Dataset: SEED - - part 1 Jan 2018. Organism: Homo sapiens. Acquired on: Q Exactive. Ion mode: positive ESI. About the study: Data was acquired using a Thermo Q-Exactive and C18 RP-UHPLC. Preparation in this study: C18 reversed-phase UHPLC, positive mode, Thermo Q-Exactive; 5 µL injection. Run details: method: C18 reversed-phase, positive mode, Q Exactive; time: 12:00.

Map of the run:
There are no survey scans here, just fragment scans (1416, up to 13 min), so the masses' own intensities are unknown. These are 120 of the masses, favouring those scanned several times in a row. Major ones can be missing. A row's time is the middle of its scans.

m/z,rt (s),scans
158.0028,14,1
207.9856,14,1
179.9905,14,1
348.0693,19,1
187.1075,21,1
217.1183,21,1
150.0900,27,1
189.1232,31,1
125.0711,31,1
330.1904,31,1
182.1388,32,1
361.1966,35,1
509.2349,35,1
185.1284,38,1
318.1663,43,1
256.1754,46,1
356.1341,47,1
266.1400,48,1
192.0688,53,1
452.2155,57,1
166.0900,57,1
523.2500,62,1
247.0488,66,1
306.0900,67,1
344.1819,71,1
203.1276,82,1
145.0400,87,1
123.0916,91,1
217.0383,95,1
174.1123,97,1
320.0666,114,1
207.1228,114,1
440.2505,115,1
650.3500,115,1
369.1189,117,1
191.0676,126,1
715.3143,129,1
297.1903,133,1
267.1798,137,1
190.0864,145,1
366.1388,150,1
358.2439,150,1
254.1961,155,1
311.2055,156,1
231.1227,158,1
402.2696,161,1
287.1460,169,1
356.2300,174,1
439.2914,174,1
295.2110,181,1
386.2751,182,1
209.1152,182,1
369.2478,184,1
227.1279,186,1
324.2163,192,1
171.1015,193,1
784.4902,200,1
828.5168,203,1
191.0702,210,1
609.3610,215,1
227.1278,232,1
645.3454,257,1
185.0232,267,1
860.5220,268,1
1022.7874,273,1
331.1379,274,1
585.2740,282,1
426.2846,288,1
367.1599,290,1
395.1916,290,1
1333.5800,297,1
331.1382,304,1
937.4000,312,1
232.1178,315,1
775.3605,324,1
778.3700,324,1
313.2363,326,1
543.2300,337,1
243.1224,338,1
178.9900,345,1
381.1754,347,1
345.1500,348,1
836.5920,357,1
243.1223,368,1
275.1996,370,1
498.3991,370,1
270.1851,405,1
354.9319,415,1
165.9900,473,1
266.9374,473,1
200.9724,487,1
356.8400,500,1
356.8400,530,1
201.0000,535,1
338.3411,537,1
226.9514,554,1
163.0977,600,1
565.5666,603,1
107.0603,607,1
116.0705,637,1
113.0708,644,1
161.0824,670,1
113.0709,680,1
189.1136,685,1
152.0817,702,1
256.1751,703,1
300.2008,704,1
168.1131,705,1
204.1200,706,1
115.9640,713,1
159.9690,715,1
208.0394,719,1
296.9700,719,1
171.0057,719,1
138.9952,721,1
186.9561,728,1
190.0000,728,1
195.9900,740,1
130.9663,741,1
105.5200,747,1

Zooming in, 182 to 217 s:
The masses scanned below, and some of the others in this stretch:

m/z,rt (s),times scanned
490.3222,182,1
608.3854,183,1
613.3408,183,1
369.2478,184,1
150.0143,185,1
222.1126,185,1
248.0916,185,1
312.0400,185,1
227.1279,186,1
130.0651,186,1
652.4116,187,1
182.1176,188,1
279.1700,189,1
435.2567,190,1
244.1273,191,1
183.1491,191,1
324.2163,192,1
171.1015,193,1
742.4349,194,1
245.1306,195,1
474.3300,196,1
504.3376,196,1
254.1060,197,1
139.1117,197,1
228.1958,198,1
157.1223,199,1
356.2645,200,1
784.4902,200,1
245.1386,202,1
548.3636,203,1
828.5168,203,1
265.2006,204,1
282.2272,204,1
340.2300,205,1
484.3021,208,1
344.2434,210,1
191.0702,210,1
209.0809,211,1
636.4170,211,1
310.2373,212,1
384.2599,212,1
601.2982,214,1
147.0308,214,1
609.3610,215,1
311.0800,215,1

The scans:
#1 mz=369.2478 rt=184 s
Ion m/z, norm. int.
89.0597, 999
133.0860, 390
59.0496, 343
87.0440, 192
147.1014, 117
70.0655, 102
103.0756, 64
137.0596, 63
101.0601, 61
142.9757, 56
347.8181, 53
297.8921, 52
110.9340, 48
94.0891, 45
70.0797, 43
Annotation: Low-mass fragments fit 147.1014 C7H15O3+, 133.0860 C6H13O3+, 103.0756 C5H11O2+, 101.0601 C5H9O2+, 89.0597 C4H9O2+, 87.0440 C4H7O2+, 70.0655 C4H8N+, 59.0496 C3H7O+. Often a marker: 133.0860 (polyethylene glycol unit), 89.0597 (polyethylene glycol unit); isomers are possible. No confident formula. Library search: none.

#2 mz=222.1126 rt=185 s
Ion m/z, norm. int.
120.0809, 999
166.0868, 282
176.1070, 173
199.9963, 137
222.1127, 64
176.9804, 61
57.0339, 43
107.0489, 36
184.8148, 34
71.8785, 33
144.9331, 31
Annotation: C12H15NO3, [M+H]+, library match (level 2). SMILES CCC(=O)NC(Cc1ccccc1)C(=O)O.
Peak formulas, by exact mass: 222.1127 = precursor; 176.1070 = C11H14NO+; 166.0868 = C9H12NO2+ (*NC(Cc1ccccc1)C(=O)O); 120.0809 = C8H10N+ phenylalanine immonium; 57.0339 = C3H5O+

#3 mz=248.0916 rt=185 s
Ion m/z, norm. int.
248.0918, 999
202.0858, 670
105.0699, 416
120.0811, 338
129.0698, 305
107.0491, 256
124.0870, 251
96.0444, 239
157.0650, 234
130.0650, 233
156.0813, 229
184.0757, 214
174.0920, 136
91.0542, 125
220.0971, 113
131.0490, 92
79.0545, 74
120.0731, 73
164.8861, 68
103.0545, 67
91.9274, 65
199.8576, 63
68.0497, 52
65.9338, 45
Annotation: Formula C13H13NO4 ([M+H]+), rings plus double bonds: 8. No structure assigned.
Peak formulas, by exact mass: 248.0918 = precursor; 220.0971 = C12H14NO3+; 202.0858 = C12H12NO2+; 184.0757 = C12H10NO+; 174.0920 = C11H12NO+; 157.0650 = C11H9O+; 156.0813 = C11H10N+; 131.0490 = C9H7O+; 130.0650 = C9H8N+; 129.0698 = C10H9+; 120.0811 = C8H10N+; 107.0491 = C7H7O+; 105.0699 = C8H9+; 103.0545 = C8H7+; 96.0444 = C5H6NO+; 91.0542 = C7H7+; 79.0545 = C6H7+; 68.0497 = C4H6N+

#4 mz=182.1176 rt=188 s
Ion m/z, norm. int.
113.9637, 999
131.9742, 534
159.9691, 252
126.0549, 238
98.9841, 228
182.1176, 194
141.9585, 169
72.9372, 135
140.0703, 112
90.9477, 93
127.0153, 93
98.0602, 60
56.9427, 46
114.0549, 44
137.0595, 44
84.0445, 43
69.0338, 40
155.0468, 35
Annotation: Ion formula C10H16NO2+; adduct and structure open. Possibly formed in the source. Much of the strong signal is not assigned to this ion.

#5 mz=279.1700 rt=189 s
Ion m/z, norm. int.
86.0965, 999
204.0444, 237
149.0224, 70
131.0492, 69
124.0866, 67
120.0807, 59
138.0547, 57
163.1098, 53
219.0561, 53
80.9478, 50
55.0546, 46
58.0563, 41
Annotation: Ion C15H23N2O3+, likely [M+H]+ of C15H22N2O3; structure open. Estimated probability 0.94.
Peak formulas, by exact mass: 149.0224 = C8H5O3+; 138.0547 = C7H8NO2+; 131.0492 = C9H7O+; 120.0807 = C8H10N+; 86.0965 = C5H12N+; 55.0546 = C4H7+
Chance of each structure for C15H22N2O3 [M+H]+: H-Ile-Phe, CCC(C)C(N)C(=O)NC(Cc1ccccc1)C(=O)O: 0.16; H-Leu-Phe-OH, CC(C)CC(N)C(=O)NC(Cc1ccccc1)C(=O)O: 0.12; not listed: 0.72

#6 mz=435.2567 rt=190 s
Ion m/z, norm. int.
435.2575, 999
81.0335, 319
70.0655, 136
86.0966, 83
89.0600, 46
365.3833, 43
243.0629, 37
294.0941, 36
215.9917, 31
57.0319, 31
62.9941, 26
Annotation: Low-mass fragments fit 89.0600 C4H9O2+, 86.0966 C5H12N+, 81.0335 C5H5O+, 70.0655 C4H8N+. Often a marker: 86.0966 (leucine or isoleucine immonium), 70.0655 (proline immonium); isomers are possible. No confident formula. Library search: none.

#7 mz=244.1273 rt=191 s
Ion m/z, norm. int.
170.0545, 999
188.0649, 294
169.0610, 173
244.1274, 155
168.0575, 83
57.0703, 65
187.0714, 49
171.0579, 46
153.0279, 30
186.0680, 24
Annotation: Neutral losses: C4H8 to 188.0649. Low-mass fragments fit 57.0703 C4H9+. No confident formula. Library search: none.

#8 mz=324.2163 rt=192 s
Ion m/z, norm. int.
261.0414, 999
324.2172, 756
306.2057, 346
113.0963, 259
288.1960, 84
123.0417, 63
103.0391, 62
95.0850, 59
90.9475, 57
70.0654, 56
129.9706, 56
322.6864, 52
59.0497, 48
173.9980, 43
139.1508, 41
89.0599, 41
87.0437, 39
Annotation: Tentative composition C18H30NO4+.

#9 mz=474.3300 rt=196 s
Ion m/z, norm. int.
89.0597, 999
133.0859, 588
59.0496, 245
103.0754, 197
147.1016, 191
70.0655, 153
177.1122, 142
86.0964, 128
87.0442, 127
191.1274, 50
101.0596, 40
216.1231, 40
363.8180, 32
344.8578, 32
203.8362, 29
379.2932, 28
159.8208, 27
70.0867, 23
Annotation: Ion C21H48NO10+, likely [M+NH4]+ of C21H44O10; structure open. Estimated probability 0.98. Likely class: Organooxygen compounds.
Peak formulas, by exact mass: 216.1231 = C10H18NO4+; 191.1274 = C9H19O4+; 177.1122 = C8H17O4+; 147.1016 = C7H15O3+; 133.0859 = C6H13O3+; 103.0754 = C5H11O2+; 101.0596 = C5H9O2+; 89.0597 = C4H9O2+; 87.0442 = C4H7O2+; 59.0496 = C3H7O+
Chance of each structure for C21H44O10 [M+NH4]+: CCOCCOCCOCCOCCOCCOCCOCCOCCOCCOC: 0.12; not listed: 0.88

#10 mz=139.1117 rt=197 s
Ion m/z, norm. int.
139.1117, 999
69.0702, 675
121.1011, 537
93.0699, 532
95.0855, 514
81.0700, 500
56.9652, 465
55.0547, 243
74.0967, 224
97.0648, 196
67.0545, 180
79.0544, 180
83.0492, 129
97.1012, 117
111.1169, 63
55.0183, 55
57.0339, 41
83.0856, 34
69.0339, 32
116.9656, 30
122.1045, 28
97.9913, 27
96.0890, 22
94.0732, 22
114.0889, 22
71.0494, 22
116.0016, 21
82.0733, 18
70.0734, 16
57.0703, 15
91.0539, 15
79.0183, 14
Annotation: Ion formula C9H15O+; adduct and structure open. Estimated probability 1.00.
Peak formulas, by exact mass: 139.1117 = precursor; 121.1011 = C9H13+; 111.1169 = C8H15+; 97.1012 = C7H13+; 97.0648 = C6H9O+; 95.0855 = C7H11+; 93.0699 = C7H9+; 83.0856 = C6H11+; 83.0492 = C5H7O+; 81.0700 = C6H9+; 79.0544 = C6H7+; 69.0702 = C5H9+; 69.0339 = C4H5O+; 67.0545 = C5H7+; 57.0339 = C3H5O+; 55.0547 = C4H7+; 55.0183 = C3H3O+

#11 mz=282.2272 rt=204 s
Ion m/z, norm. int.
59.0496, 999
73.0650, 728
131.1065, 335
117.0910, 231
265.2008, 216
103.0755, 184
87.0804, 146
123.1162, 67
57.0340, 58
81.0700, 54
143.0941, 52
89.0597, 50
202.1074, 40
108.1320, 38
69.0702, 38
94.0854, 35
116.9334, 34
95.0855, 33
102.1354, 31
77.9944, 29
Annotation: Ion C13H32NO5+, likely [M+NH4]+ of C13H28O5; structure open. Estimated probability 0.96.
Peak formulas, by exact mass: 265.2008 = C13H29O5+; 131.1065 = C7H15O2+; 123.1162 = C9H15+; 117.0910 = C6H13O2+; 103.0755 = C5H11O2+; 89.0597 = C4H9O2+; 87.0804 = C5H11O+; 81.0700 = C6H9+; 73.0650 = C4H9O+; 59.0496 = C3H7O+; 57.0340 = C3H5O+
Chance of each structure for C13H28O5 [M+NH4]+: 3-[3-[3-(3-methoxypropoxy)propoxy]propoxy]propan-1-ol, COCCCOCCCOCCCOCCCO: 0.13; CCOCCOCCCOCCCOCCOC (in silico): 0.05; COCCCOCCCOCCCOCCOC (in silico): 0.03; not listed: 0.79

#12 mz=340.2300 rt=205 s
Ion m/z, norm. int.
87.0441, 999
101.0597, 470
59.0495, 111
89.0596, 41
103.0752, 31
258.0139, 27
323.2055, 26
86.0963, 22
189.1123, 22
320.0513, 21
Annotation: C19H34NO2S+ fits the precursor's mass; [M+H]+ of C19H33NO2S. Structure not assigned.
Peak formulas, by exact mass: 101.0597 = C5H9O2+; 87.0441 = C4H7O2+; 59.0495 = C3H7O+

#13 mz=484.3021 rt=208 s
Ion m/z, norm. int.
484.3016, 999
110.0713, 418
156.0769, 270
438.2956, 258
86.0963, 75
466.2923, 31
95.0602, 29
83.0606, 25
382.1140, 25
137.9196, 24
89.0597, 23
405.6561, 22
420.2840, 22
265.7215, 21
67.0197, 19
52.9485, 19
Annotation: Ion C24H42N3O7+, likely [M+H]+ of C24H41N3O7; structure open. Estimated probability 0.80. Likely class: Carboxylic acids and derivatives.
Peak formulas, by exact mass: 484.3016 = precursor; 466.2923 = C24H40N3O6+; 438.2956 = C23H40N3O5+; 420.2840 = C23H38N3O4+; 156.0769 = C6H10N3O2+; 110.0713 = C5H8N3+; 95.0602 = C5H7N2+; 86.0963 = C5H12N+; 83.0606 = C4H7N2+
Chance of each structure for C24H41N3O7 [M+H]+: CC(CCCCCCCCCC(=O)NC(Cc1cnc[nH]1)C(=O)O)OC1OC(C)C(O)CC1O (in silico): 0.11; not listed: 0.89

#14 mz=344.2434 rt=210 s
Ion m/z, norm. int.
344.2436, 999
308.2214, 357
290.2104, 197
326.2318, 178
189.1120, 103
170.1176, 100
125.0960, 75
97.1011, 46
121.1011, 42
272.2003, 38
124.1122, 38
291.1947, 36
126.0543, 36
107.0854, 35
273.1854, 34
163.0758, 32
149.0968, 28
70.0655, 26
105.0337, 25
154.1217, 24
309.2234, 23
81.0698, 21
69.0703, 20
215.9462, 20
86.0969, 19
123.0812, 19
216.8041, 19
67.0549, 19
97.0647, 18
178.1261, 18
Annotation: Ion formula C18H34NO5+; adduct and structure open. Estimated probability 0.99.
Peak formulas, by exact mass: 344.2436 = precursor; 326.2318 = C18H32NO4+; 308.2214 = C18H30NO3+; 291.1947 = C18H27O3+; 290.2104 = C18H28NO2+; 273.1854 = C18H25O2+; 272.2003 = C18H26NO+; 189.1120 = C9H17O4+; 170.1176 = C9H16NO2+; 163.0758 = C10H11O2+; 149.0968 = C10H13O+; 126.0543 = C6H8NO2+; 125.0960 = C8H13O+; 124.1122 = C8H14N+; 123.0812 = C8H11O+; 121.1011 = C9H13+; 107.0854 = C8H11+; 105.0337 = C7H5O+; 97.1011 = C7H13+; 97.0647 = C6H9O+; 86.0969 = C5H12N+; 81.0698 = C6H9+; 70.0655 = C4H8N+; 69.0703 = C5H9+; 67.0549 = C5H7+

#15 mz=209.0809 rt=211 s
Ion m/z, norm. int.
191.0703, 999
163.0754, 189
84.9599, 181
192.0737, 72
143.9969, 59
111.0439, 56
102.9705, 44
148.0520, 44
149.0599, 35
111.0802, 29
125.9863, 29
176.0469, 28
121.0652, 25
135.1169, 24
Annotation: Ion C11H13O4+, likely [M+H]+ of C11H12O4; structure open. Estimated probability 0.97.
Peak formulas, by exact mass: 191.0703 = C11H11O3+; 163.0754 = C10H11O2+; 111.0439 = C6H7O2+
Chance of each structure for C11H12O4 [M+H]+: 3,5-Dimethoxycinnamic acid, COc1cc(C=CC(=O)O)cc(OC)c1: 0.06; 2,5-Dimethoxycinnamic acid, COc1ccc(OC)c(C=CC(=O)O)c1: 0.05; 3,4-Dimethoxycinnamic acid, COc1ccc(C=CC(=O)O)cc1OC: 0.03; not listed: 0.86

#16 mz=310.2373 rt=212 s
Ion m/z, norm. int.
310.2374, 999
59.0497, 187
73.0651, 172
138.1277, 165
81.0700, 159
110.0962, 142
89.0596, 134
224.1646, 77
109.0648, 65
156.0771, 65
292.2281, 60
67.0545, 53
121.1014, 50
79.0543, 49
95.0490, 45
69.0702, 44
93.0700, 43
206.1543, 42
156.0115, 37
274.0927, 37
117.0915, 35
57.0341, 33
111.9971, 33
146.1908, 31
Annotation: Ion formula C18H32NO3+; adduct and structure open. Estimated probability 0.97.
Peak formulas, by exact mass: 310.2374 = precursor; 292.2281 = C18H30NO2+; 224.1646 = C13H22NO2+; 206.1543 = C13H20NO+; 138.1277 = C9H16N+; 121.1014 = C9H13+; 117.0915 = C6H13O2+; 110.0962 = C7H12N+; 109.0648 = C7H9O+; 95.0490 = C6H7O+; 93.0700 = C7H9+; 81.0700 = C6H9+; 79.0543 = C6H7+; 73.0651 = C4H9O+; 69.0702 = C5H9+; 67.0545 = C5H7+; 59.0497 = C3H7O+; 57.0341 = C3H5O+

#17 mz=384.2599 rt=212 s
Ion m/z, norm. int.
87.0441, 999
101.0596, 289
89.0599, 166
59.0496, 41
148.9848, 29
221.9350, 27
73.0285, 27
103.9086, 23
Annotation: Ion C17H38NO8+, likely [M+NH4]+ of C17H34O8; structure open. Estimated probability 0.99.
Peak formulas, by exact mass: 101.0596 = C5H9O2+; 89.0599 = C4H9O2+; 87.0441 = C4H7O2+; 59.0496 = C3H7O+
Chance of each structure for C17H34O8 [M+NH4]+: CC(=O)OCCOCCOCCOCCOCCOCCOC(C)C: 0.18; not listed: 0.82

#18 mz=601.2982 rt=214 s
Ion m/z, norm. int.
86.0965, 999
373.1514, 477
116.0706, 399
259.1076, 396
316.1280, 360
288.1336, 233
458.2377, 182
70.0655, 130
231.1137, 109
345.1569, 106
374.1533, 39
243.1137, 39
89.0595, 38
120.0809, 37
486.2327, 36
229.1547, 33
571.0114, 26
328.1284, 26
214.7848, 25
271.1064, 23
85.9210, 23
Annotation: Low-mass fragments fit 116.0706 C5H10NO2+, 86.0965 C5H12N+, 70.0655 C4H8N+. Often a marker: 86.0965 (leucine or isoleucine immonium); isomers are possible. No confident formula. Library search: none.

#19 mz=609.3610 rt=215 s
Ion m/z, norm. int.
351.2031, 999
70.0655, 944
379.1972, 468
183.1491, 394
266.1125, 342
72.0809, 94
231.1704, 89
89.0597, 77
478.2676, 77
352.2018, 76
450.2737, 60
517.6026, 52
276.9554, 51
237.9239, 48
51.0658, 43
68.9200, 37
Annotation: Ion C29H49N6O8+, likely [M+H]+ of C29H48N6O8; structure open. Estimated probability 0.72.
Peak formulas, by exact mass: 450.2737 = C27H36N3O3+; 379.1972 = C18H27N4O5+; 351.2031 = C17H27N4O4+; 231.1704 = C11H23N2O3+; 183.1491 = C10H19N2O+; 72.0809 = C4H10N+; 70.0655 = C4H8N+

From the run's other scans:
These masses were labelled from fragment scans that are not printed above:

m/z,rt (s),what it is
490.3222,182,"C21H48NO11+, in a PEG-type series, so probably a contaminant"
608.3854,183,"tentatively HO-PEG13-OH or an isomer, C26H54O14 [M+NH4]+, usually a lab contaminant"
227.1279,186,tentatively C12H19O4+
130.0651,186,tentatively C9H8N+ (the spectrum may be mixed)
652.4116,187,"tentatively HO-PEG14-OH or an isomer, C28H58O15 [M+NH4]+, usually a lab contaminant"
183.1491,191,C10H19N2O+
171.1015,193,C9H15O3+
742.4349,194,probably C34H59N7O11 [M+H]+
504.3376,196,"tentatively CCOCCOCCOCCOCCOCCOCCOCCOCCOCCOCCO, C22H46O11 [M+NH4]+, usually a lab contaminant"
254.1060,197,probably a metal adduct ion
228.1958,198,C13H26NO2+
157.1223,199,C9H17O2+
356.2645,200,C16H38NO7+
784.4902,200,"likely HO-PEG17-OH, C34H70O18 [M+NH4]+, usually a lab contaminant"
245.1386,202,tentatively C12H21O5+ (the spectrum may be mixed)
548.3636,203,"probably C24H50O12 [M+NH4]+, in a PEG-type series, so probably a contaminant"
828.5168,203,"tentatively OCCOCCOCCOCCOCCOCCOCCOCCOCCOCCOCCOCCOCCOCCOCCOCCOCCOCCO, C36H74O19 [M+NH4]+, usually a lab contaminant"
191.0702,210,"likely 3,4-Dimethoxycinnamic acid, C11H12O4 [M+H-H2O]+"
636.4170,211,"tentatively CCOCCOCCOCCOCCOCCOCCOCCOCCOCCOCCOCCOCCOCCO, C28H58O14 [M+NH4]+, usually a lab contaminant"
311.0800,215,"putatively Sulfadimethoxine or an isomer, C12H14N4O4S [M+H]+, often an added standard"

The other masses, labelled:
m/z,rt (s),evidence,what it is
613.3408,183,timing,"probably [M+Na]+ of the molecule that gives 608.3854 (tentatively HO-PEG13-OH or an isomer), usually a lab contaminant"
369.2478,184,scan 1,unassigned
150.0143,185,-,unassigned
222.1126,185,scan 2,"putatively CCC(=O)NC(Cc1ccccc1)C(=O)O, C12H15NO3 [M+H]+"
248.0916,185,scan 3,probably C13H13NO4 [M+H]+
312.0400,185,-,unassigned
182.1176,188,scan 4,probably C10H16NO2+ (the spectrum may be mixed)
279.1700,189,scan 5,probably C15H22N2O3 [M+H]+
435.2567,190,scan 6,unassigned
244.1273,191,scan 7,unassigned
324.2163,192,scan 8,tentatively C18H30NO4+
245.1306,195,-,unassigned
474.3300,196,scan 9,probably C21H44O10 [M+NH4]+
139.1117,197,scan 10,C9H15O+
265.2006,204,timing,probably [M+H]+ of the molecule that gives 282.2272 (C13H28O5)
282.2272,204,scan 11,probably C13H28O5 [M+NH4]+
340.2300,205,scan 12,probably C19H33NO2S [M+H]+
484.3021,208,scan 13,probably C24H41N3O7 [M+H]+
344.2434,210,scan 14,C18H34NO5+
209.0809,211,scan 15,probably C11H12O4 [M+H]+
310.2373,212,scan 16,C18H32NO3+
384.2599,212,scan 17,probably C17H34O8 [M+NH4]+
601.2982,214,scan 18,unassigned
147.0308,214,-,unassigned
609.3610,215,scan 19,probably C29H48N6O8 [M+H]+

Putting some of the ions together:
- At 183 s, 2 masses probably come from one molecule, tentatively HO-PEG13-OH or an isomer (C26H54O14), usually a lab contaminant: 608.3854 [M+NH4]+ and 613.3408 [M+Na]+.
- At 204 s, 2 masses probably come from one molecule, C13H28O5: 282.2272 [M+NH4]+ and 265.2006 [M+H]+.